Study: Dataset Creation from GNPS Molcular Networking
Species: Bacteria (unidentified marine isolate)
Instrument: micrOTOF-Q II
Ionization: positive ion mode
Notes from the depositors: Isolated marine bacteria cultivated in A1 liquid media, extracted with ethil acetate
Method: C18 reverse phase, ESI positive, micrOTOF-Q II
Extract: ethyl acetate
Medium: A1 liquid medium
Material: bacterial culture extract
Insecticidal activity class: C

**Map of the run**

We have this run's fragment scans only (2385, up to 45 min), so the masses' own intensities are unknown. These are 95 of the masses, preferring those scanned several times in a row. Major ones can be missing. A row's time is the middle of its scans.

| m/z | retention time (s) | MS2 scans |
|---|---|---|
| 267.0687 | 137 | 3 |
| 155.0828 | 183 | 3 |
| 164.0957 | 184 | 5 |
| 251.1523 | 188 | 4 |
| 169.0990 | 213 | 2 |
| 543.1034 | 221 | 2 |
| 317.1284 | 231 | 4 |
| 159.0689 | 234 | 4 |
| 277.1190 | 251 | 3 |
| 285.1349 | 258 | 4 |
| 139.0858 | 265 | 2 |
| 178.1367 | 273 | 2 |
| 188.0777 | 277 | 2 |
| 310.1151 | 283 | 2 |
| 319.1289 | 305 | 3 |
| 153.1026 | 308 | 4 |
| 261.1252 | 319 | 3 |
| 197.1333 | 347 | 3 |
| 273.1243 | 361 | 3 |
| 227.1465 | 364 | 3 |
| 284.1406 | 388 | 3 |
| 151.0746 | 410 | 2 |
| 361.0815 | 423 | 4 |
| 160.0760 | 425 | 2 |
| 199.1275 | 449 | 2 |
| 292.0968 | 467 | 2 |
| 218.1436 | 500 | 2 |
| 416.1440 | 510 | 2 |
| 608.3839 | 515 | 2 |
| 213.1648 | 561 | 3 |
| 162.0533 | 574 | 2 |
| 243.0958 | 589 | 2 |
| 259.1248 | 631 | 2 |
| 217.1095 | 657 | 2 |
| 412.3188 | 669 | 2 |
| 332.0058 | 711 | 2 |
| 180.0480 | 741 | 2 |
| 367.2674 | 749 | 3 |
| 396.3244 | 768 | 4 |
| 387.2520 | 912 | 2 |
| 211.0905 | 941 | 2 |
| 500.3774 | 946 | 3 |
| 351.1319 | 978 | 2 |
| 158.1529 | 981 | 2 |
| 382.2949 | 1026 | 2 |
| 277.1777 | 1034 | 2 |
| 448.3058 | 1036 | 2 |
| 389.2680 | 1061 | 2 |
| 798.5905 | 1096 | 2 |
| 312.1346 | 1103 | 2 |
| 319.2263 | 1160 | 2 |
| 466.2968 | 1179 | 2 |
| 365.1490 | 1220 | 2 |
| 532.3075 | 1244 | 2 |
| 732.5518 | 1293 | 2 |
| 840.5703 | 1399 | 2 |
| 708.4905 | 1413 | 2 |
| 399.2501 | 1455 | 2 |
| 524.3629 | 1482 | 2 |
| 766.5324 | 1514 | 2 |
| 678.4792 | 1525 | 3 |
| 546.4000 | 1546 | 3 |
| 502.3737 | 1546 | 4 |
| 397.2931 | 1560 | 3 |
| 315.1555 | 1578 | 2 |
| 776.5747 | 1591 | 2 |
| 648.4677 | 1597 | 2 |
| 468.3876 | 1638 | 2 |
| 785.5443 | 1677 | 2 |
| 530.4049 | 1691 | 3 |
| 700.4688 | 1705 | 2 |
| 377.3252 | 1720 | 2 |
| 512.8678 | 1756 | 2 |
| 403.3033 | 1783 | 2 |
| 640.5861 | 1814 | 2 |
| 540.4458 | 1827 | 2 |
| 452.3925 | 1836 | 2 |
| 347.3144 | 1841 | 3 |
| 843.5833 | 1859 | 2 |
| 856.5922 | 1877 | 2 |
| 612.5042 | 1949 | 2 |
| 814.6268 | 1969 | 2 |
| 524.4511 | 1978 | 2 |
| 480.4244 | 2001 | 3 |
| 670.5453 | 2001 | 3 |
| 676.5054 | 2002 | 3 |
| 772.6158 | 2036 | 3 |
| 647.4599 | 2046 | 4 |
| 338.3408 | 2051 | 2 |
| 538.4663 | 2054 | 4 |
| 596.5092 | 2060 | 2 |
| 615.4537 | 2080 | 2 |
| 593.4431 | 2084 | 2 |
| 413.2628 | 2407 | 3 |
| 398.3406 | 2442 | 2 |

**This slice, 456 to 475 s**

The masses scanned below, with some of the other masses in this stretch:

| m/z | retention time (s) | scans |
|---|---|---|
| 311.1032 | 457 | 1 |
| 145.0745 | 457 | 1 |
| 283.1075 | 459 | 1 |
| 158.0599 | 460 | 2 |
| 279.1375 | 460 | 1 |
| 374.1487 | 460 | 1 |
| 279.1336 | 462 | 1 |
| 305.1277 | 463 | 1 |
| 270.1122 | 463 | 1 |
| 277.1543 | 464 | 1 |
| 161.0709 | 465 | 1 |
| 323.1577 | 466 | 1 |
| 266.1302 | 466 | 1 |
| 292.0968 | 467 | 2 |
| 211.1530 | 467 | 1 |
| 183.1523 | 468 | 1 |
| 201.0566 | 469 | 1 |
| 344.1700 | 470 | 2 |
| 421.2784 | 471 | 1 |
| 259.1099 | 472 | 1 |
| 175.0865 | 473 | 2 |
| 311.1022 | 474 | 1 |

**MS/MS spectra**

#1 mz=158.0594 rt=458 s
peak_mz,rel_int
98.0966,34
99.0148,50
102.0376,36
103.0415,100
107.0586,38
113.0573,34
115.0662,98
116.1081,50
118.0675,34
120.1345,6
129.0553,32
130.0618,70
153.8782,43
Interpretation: Ion formula probably C10H8NO+. This scan alone may not settle the call. Some main peaks are unassigned, so the spectrum may be mixed.

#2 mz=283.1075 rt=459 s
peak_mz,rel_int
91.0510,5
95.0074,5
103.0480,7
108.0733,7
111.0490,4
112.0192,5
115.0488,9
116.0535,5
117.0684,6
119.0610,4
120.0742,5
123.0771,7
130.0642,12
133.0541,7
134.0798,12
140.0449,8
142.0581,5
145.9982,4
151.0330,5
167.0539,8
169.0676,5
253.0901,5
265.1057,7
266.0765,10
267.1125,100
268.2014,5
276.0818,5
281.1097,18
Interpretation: Fragments with one fitting formula: 134.0798 C5H12NO3+, 130.0642 C9H8N+, 115.0488 C4H7N2O2+.

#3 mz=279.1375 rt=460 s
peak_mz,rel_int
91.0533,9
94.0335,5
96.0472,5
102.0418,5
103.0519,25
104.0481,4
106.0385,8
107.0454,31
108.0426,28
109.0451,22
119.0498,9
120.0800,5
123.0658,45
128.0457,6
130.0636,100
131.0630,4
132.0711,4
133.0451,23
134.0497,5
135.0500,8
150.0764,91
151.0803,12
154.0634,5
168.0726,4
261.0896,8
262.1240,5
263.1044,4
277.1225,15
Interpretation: Fragments with one fitting formula: 120.0800 C8H10N+, 91.0533 C7H7+.

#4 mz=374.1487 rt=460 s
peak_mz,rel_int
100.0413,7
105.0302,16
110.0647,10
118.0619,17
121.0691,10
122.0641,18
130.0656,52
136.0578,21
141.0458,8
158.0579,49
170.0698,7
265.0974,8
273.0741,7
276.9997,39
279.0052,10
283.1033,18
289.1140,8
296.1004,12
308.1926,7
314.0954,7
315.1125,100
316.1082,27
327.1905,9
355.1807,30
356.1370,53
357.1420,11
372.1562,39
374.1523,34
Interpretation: Losses from the precursor: H2O to 356.1370, C6H6 to 296.1004. Fragments with one fitting formula: 130.0656 C9H8N+. Possible markers: 130.0656 (indole methylene).

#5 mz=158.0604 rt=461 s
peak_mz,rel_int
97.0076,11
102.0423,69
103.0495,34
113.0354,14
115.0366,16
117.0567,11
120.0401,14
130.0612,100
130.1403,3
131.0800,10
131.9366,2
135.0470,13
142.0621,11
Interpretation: Ion formula probably C10H8NO+. Some main peaks are unassigned, so the spectrum may be mixed.

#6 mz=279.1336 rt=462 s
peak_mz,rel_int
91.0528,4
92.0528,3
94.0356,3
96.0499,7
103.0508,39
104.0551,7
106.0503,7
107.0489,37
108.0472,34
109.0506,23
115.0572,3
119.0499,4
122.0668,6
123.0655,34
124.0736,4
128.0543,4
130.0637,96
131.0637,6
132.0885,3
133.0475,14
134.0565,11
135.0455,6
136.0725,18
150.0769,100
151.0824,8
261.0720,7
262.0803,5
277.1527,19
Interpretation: Formula candidates: C14H19N2O4+, score 0.60. Top candidate: [M+H]+ of C14H18N2O4. If C14H19N2O4+: assigned product ions: 130.0637 C9H8N+, 123.0655 C4H11O4+, 107.0489 C7H7O+, 106.0503 C3H8NO3+, 103.0508 C3H7N2O2+.

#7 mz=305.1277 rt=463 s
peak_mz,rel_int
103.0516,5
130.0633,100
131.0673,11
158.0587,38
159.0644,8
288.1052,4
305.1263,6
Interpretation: Formula candidates: C11H21N4O4S+, score 0.39.

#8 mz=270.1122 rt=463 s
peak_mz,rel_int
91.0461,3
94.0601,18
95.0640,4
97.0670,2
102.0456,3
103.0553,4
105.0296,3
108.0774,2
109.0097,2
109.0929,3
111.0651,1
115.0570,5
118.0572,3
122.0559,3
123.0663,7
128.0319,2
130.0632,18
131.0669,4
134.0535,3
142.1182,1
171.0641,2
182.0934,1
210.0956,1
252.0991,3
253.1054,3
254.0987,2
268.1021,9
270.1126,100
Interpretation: Likely formula C16H15NO3 ([M+H]+, ion C16H16NO3+).

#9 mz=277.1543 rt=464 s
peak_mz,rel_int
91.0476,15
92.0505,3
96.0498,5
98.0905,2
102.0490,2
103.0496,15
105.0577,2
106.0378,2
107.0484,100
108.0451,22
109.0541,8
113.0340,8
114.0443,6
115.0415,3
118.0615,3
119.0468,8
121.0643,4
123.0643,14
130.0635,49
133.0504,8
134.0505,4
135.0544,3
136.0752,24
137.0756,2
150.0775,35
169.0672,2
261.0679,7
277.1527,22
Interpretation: [M+H]+ of C15H20N2O3; a weak lead is Cyclo(Tyr-Leu), CC(C)CC1NC(=O)C(Cc2ccc(O)cc2)NC1=O or something close to it. Confidence 0.62.
Structure candidates for C15H20N2O3 [M+H]+, most likely first:
Cyclo(Tyr-Leu), CC(C)CC1NC(=O)C(Cc2ccc(O)cc2)NC1=O: 0.32
CCC(C)C1NC(=O)C(Cc2ccc(O)cc2)NC1=O: 0.09
something else: 0.59
Fragment ions:
103.0496: C3H7N2O2+
107.0484: C7H7O+
113.0340: C4H5N2O2+
130.0635: C9H8N+
136.0752: C8H10NO+
150.0775: C8H10N2O+•
277.1527: precursor

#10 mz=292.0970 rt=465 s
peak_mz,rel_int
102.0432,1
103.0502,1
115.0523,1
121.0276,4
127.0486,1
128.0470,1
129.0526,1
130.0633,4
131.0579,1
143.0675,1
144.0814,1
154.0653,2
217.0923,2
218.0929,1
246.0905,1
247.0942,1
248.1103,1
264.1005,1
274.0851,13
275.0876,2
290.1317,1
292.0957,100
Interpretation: Likely formula C18H13NO3 ([M+H]+, ion C18H14NO3+). Confidence 0.93.
Fragment ions:
121.0276: C7H5O2+
130.0633: C9H8N+
154.0653: C11H8N+
246.0905: C17H12NO+ (CH2O2 lost)
264.1005: C17H14NO2+ (CO lost)
274.0851: C18H12NO2+ (H2O lost)
292.0957: precursor

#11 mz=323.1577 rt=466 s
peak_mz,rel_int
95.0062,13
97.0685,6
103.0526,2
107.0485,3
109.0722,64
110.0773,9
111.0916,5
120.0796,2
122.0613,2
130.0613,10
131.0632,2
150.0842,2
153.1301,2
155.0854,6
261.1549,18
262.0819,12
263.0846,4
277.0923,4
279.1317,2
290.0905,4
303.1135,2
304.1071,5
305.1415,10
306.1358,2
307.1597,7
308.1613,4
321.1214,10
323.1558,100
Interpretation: Fragments with one fitting formula: 155.0854 C12H11+, 111.0916 C6H11N2+.

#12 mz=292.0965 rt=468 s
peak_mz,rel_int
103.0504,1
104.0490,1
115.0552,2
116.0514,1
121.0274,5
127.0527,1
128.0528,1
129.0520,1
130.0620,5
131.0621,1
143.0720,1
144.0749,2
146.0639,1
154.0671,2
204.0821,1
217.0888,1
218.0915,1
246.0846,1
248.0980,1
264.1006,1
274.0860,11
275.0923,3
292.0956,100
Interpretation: Likely formula C18H13NO3 ([M+H]+, ion C18H14NO3+). Confidence 0.92.
Fragment ions:
104.0490: C7H6N+
121.0274: C7H5O2+
127.0527: C10H7+
217.0888: C16H11N+•
264.1006: C17H14NO2+ (CO lost)
274.0860: C18H12NO2+ (H2O lost)
292.0956: precursor

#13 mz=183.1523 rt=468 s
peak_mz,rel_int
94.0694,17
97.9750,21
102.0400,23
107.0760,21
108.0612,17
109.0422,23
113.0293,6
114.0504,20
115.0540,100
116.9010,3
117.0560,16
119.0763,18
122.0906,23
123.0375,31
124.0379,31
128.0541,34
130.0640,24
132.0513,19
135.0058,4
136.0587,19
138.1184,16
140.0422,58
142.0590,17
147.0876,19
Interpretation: No annotation.

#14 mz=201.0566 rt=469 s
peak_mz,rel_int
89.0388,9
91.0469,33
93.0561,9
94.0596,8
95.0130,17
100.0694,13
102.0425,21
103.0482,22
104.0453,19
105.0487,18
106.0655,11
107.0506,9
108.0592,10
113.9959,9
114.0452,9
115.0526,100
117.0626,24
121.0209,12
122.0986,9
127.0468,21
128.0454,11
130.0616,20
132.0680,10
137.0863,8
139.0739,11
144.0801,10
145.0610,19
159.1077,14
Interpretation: Fragments with one fitting formula: 95.0130 C5H3O2+, 89.0388 C7H5+.

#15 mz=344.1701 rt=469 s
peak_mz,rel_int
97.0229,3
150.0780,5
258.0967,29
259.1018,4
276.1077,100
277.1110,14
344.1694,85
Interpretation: Formula candidates: C16H26NO7+, score 0.47. Losses from the precursor: C5H8 to 276.1077.

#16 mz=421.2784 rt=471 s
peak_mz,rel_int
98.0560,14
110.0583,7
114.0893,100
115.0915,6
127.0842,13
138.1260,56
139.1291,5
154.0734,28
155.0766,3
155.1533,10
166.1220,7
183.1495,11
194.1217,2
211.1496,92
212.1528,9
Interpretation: Ion formula probably C22H37N4O4+. Confidence 0.65.
Fragment ions:
138.1260: C9H16N+
154.0734: C7H10N2O2+•
155.1533: C9H19N2+
166.1220: C10H16NO+
183.1495: C10H19N2O+

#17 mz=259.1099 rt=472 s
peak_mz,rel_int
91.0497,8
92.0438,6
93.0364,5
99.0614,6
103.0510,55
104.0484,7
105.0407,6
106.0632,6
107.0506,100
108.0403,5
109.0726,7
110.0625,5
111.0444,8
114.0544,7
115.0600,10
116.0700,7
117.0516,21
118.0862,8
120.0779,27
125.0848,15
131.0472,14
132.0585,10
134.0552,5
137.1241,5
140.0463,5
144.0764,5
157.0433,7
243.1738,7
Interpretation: Fragments with one fitting formula: 118.0862 C5H12NO2+, 116.0700 C5H10NO2+, 114.0544 C5H8NO2+, 111.0444 C6H7O2+.

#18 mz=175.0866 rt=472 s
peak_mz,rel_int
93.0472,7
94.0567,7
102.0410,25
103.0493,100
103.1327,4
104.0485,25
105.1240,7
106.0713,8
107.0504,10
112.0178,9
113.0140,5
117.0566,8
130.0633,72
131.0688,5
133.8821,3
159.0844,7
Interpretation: Ion formula probably C10H11N2O+. This scan alone may not settle the call. Some main peaks are unassigned, so the spectrum may be mixed.

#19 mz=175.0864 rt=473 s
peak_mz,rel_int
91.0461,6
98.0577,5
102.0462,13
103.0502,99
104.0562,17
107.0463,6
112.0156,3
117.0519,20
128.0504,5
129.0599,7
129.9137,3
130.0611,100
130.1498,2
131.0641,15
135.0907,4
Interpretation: Ion formula probably C10H11N2O+. This scan alone may not settle the call. Some main peaks are unassigned, so the spectrum may be mixed.

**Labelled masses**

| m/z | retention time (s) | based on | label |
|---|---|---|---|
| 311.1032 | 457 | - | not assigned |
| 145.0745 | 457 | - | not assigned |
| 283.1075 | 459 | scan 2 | not assigned |
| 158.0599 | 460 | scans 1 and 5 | tentatively C10H8NO+ (the spectrum may be mixed) |
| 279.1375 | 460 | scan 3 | not assigned |
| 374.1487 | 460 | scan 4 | not assigned |
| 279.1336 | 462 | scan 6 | not assigned |
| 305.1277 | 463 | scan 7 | not assigned |
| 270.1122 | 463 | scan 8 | probably C16H15NO3 [M+H]+ |
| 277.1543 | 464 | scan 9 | tentatively Cyclo(Tyr-Leu) or an isomer, C15H20N2O3 [M+H]+ |
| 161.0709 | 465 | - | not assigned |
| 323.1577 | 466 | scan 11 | not assigned |
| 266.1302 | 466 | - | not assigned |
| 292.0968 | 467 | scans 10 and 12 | probably C18H13NO3 [M+H]+ |
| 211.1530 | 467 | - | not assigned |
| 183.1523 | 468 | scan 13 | not assigned |
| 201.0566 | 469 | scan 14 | not assigned |
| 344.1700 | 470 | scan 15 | not assigned |
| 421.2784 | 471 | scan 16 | tentatively C22H37N4O4+ |
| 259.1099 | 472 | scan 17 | not assigned |
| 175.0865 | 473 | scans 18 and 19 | tentatively C10H11N2O+ (the spectrum may be mixed) |
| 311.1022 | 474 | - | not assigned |